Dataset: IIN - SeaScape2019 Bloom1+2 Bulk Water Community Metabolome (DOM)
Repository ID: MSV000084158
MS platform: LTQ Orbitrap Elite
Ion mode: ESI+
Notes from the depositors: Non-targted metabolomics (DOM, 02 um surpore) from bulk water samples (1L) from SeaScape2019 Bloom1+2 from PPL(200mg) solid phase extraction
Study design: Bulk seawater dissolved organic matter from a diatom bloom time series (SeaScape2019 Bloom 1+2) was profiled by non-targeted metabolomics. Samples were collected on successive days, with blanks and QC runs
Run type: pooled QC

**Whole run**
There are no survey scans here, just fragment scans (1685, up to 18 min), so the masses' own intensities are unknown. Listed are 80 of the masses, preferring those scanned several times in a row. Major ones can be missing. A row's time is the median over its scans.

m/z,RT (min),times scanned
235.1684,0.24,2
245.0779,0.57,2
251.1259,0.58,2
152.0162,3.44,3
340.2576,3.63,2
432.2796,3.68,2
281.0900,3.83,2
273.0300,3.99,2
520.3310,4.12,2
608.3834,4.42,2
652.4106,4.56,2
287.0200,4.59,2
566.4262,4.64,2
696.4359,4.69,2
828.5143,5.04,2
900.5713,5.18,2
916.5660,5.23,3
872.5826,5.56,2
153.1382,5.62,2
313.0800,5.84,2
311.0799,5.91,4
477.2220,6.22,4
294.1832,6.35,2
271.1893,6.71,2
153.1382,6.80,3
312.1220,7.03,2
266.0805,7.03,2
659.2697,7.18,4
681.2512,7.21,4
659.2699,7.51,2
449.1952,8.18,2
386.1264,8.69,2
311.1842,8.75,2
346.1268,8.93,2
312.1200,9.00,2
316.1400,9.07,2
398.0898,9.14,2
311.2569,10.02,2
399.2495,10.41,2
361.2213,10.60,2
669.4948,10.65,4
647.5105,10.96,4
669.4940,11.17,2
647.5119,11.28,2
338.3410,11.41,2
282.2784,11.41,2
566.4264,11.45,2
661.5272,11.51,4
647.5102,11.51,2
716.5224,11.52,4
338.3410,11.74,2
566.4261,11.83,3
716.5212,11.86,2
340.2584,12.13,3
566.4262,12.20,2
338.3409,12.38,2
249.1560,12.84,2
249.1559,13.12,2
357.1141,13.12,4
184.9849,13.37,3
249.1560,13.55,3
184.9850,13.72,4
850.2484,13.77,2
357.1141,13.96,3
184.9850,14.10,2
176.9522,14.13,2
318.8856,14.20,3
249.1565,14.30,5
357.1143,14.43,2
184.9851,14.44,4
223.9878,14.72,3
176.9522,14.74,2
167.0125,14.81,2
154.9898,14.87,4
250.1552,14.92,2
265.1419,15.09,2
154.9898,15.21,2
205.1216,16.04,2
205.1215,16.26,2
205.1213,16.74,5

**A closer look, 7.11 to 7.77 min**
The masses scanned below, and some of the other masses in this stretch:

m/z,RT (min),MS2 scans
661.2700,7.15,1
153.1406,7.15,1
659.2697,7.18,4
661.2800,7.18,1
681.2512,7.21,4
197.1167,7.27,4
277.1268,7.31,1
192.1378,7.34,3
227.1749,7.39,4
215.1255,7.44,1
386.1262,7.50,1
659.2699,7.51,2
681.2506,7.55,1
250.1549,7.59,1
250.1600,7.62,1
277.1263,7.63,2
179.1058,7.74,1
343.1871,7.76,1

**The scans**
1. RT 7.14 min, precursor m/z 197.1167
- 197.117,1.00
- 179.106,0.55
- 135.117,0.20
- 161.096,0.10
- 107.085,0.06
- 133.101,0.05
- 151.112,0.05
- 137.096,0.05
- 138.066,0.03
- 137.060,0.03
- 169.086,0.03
[M+H]+, C11H16O3, CC1(C)CC(O)CC2(C)OC(=O)C=C12, Loliolide [level 2].
Peak assignments:
  m/z 197.117 precursor
  m/z 179.106 C11H15O2+
  m/z 161.096 C11H13O+
  m/z 151.112 C10H15O+
  m/z 137.096 C9H13O+
  m/z 137.060 C8H9O2+
  m/z 135.117 C10H15+
  m/z 133.101 C10H13+
  m/z 107.085 C8H11+

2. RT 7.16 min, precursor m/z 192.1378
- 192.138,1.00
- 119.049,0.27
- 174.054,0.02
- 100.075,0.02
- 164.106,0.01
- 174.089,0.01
Ion formula C12H18NO+; adduct and structure open. Estimated probability 1.00.
Peak assignments:
  m/z 192.138 precursor
  m/z 164.106 C10H14NO+
  m/z 119.049 C8H7O+
  m/z 100.075 C5H10NO+

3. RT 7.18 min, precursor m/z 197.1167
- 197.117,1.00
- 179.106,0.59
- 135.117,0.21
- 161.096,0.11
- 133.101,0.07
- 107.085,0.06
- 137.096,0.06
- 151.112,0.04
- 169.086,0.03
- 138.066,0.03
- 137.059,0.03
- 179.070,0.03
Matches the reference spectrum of Loliolide. Formula C11H16O3, ion [M+H]+, structure CC1(C)CC(O)CC2(C)OC(=O)C=C12.
Peak assignments:
  m/z 197.117 precursor
  m/z 179.106 C11H15O2+
  m/z 161.096 C11H13O+
  m/z 151.112 C10H15O+
  m/z 137.096 C9H13O+
  m/z 137.059 C8H9O2+
  m/z 135.117 C10H15+
  m/z 133.101 C10H13+
  m/z 107.085 C8H11+

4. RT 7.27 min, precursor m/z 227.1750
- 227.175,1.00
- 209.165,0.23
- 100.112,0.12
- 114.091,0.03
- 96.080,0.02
C12H23N2O2+; most likely C12H22N2O2 as [M+H]+. No structure assigned. Estimated probability 0.93.
Peak assignments:
  m/z 227.175 precursor
  m/z 209.165 C12H21N2O+
  m/z 114.091 C6H12NO+
  m/z 100.112 C6H14N+
  m/z 96.080 C6H10N+
Possible structures for C12H22N2O2 [M+H]+ (probability):
  1,8-diazacyclotetradeca-7,14-diene-7,14-diol, OC1=NCCCCCC(O)=NCCCCC1, p=41%
  1,8-diazacyclotetradecane-2,7-dione, O=C1CCCCC(=O)NCCCCCCN1, p=11%
  6-(3,4,5,6-tetrahydro-2H-azepin-7-ylamino)hexanoic acid, O=C(O)CCCCCNC1=NCCCCC1, p=6%
  none of these, p=42%

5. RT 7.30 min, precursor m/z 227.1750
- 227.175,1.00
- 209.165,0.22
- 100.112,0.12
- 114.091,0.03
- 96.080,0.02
C12H23N2O2+; most likely C12H22N2O2 as [M+H]+. No structure assigned. Estimated probability 0.93.
Peak assignments:
  m/z 227.175 precursor
  m/z 209.165 C12H21N2O+
  m/z 114.091 C6H12NO+
  m/z 100.112 C6H14N+
  m/z 96.080 C6H10N+
Possible structures for C12H22N2O2 [M+H]+ (probability):
  1,8-diazacyclotetradeca-7,14-diene-7,14-diol, OC1=NCCCCCC(O)=NCCCCC1, p=41%
  1,8-diazacyclotetradecane-2,7-dione, O=C1CCCCC(=O)NCCCCCCN1, p=11%
  6-(3,4,5,6-tetrahydro-2H-azepin-7-ylamino)hexanoic acid, O=C(O)CCCCCNC1=NCCCCC1, p=6%
  none of these, p=42%

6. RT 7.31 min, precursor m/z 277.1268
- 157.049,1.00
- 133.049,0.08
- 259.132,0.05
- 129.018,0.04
[M+H]+, C12H20O7, CCOC(=O)CC(O)(CC(=O)OCC)C(=O)OCC, Triethyl citrate [level 2].
Peak assignments:
  m/z 157.049 C7H9O4+
  m/z 133.049 C5H9O4+
  m/z 129.018 C5H5O4+

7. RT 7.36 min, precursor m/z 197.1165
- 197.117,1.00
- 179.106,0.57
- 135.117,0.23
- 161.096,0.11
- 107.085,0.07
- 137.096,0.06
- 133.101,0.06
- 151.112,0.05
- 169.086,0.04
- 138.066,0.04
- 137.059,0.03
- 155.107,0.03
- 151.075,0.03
Formula C11H16O3, ion [M+H]+. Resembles Loliolide (CC1(C)CC(O)CC2(C)OC(=O)C=C12) but not peak for peak; possibly an isomer.
Peak assignments:
  m/z 197.117 precursor
  m/z 179.106 C11H15O2+
  m/z 161.096 C11H13O+
  m/z 151.112 C10H15O+
  m/z 151.075 C9H11O2+
  m/z 137.096 C9H13O+
  m/z 137.059 C8H9O2+
  m/z 135.117 C10H15+
  m/z 133.101 C10H13+
  m/z 107.085 C8H11+

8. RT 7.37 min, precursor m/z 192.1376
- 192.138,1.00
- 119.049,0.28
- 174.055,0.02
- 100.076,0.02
Ion formula C12H18NO+; adduct and structure open. Estimated probability 1.00. Class: Benzene and substituted derivatives.
Peak assignments:
  m/z 192.138 precursor
  m/z 119.049 C8H7O+
  m/z 100.076 C5H10NO+

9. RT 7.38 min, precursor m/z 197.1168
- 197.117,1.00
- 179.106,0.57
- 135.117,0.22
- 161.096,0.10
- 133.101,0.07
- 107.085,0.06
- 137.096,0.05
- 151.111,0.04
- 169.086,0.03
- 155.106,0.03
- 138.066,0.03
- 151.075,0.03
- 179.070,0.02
C11H16O3, seen as [M+H]+. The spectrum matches Loliolide, CC1(C)CC(O)CC2(C)OC(=O)C=C12 (MSI level 2).
Peak assignments:
  m/z 197.117 precursor
  m/z 179.106 C11H15O2+
  m/z 161.096 C11H13O+
  m/z 151.111 C10H15O+
  m/z 151.075 C9H11O2+
  m/z 137.096 C9H13O+
  m/z 135.117 C10H15+
  m/z 133.101 C10H13+
  m/z 107.085 C8H11+

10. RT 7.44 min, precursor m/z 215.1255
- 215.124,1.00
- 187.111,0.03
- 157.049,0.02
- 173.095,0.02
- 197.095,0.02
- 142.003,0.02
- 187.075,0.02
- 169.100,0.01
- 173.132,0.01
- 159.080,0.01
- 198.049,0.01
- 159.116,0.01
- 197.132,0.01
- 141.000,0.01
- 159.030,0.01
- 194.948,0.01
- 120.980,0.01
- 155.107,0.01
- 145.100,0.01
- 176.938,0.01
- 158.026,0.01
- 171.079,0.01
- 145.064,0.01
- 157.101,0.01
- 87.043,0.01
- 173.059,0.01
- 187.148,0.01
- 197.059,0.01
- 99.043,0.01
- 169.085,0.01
Neutral losses: C2H6O to 169.085. By mass alone: 87.043 C4H7O2+. Formula: undetermined. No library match.

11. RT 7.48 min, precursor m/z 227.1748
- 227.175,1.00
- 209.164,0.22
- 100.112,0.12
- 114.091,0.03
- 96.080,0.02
C12H23N2O2+; most likely C12H22N2O2 as [M+H]+. No structure assigned. Estimated probability 0.93.
Peak assignments:
  m/z 227.175 precursor
  m/z 209.164 C12H21N2O+
  m/z 114.091 C6H12NO+
  m/z 100.112 C6H14N+
  m/z 96.080 C6H10N+
Possible structures for C12H22N2O2 [M+H]+ (probability):
  1,8-diazacyclotetradeca-7,14-diene-7,14-diol, OC1=NCCCCCC(O)=NCCCCC1, p=41%
  1,8-diazacyclotetradecane-2,7-dione, O=C1CCCCC(=O)NCCCCCCN1, p=11%
  6-(3,4,5,6-tetrahydro-2H-azepin-7-ylamino)hexanoic acid, O=C(O)CCCCCNC1=NCCCCC1, p=6%
  none of these, p=42%

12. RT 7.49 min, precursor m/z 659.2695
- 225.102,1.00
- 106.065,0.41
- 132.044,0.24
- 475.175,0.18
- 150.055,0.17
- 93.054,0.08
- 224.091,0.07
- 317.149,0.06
C35H39N4O9+; most likely C35H38N4O9 as [M+H]+. No structure assigned. Estimated probability 0.92.
Peak assignments:
  m/z 475.175 C28H27O7+
  m/z 317.149 C17H21N2O4+
  m/z 225.102 C14H13N2O+
  m/z 224.091 C11H14NO4+
  m/z 150.055 C8H8NO2+
  m/z 132.044 C8H6NO+
  m/z 106.065 C7H8N+
  m/z 93.054 C3H9O3+
Possible structures for C35H38N4O9 [M+H]+ (probability):
  O=C(Nc1ccc(Cc2ccc(NC(=O)OCC(O)CO)cc2)cc1)Nc1ccc(Cc2ccc(NC(=O)OCC(O)CO)cc2)cc1 (in silico), p=20%
  none of these, p=80%

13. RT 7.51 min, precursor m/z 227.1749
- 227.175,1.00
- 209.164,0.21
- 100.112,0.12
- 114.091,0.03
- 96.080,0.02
C12H23N2O2+; most likely C12H22N2O2 as [M+H]+. No structure assigned. Estimated probability 0.93.
Peak assignments:
  m/z 227.175 precursor
  m/z 209.164 C12H21N2O+
  m/z 114.091 C6H12NO+
  m/z 100.112 C6H14N+
  m/z 96.080 C6H10N+
Possible structures for C12H22N2O2 [M+H]+ (probability):
  1,8-diazacyclotetradeca-7,14-diene-7,14-diol, OC1=NCCCCCC(O)=NCCCCC1, p=41%
  1,8-diazacyclotetradecane-2,7-dione, O=C1CCCCC(=O)NCCCCCCN1, p=11%
  6-(3,4,5,6-tetrahydro-2H-azepin-7-ylamino)hexanoic acid, O=C(O)CCCCCNC1=NCCCCC1, p=6%
  none of these, p=42%

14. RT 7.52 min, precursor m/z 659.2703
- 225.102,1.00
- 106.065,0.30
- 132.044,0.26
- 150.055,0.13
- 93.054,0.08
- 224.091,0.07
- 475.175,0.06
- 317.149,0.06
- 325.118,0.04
C35H39N4O9+; most likely C35H38N4O9 as [M+H]+. No structure assigned. Estimated probability 0.91.
Peak assignments:
  m/z 475.175 C28H27O7+
  m/z 325.118 C18H17N2O4+
  m/z 317.149 C17H21N2O4+
  m/z 225.102 C14H13N2O+
  m/z 224.091 C11H14NO4+
  m/z 150.055 C8H8NO2+
  m/z 132.044 C8H6NO+
  m/z 106.065 C7H8N+
  m/z 93.054 C3H9O3+
Possible structures for C35H38N4O9 [M+H]+ (probability):
  O=C(Nc1ccc(Cc2ccc(NC(=O)OCC(O)CO)cc2)cc1)Nc1ccc(Cc2ccc(NC(=O)OCC(O)CO)cc2)cc1 (in silico), p=20%
  none of these, p=80%

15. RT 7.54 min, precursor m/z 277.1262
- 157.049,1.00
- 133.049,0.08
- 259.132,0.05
C12H20O7, seen as [M+H]+. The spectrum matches Triethyl citrate, CCOC(=O)CC(O)(CC(=O)OCC)C(=O)OCC (MSI level 2).
Peak assignments:
  m/z 157.049 C7H9O4+
  m/z 133.049 C5H9O4+

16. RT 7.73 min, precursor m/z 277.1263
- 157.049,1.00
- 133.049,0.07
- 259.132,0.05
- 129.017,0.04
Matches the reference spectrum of Triethyl citrate. Formula C12H20O7, ion [M+H]+, structure CCOC(=O)CC(O)(CC(=O)OCC)C(=O)OCC.
Peak assignments:
  m/z 157.049 C7H9O4+
  m/z 133.049 C5H9O4+
  m/z 129.017 C5H5O4+

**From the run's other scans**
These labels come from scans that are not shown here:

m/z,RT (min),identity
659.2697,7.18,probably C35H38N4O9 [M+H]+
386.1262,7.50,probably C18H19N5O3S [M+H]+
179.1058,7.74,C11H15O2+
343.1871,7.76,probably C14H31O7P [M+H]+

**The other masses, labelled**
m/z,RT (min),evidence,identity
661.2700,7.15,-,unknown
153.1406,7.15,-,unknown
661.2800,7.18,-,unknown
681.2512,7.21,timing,probably [M+Na]+ of the molecule that gives 659.2697 (C35H38N4O9)
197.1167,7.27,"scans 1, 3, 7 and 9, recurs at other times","putatively Loliolide, C11H16O3 [M+H]+ (perhaps background, or a peak's tail)"
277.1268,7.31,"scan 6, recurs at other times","putatively Triethyl citrate, C12H20O7 [M+H]+, usually a lab contaminant (perhaps background, or a peak's tail)"
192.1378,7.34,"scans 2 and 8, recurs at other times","C12H18NO+ (perhaps background, or a peak's tail)"
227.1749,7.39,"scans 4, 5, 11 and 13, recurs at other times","probably C12H22N2O2 [M+H]+ (perhaps background, or a peak's tail)"
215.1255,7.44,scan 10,unknown
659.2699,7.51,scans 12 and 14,probably C35H38N4O9 [M+H]+
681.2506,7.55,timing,probably [M+Na]+ of the molecule that gives 659.2699 (C35H38N4O9)
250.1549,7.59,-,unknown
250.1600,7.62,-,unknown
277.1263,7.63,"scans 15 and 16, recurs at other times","putatively Triethyl citrate, C12H20O7 [M+H]+, usually a lab contaminant (perhaps background, or a peak's tail)"

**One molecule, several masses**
- At 7.18 min, 2 masses probably come from one molecule, C35H38N4O9: 659.2697 [M+H]+ and 681.2512 [M+Na]+.
- At 7.51 min, 2 masses probably come from one molecule, C35H38N4O9: 659.2699 [M+H]+ and 681.2506 [M+Na]+.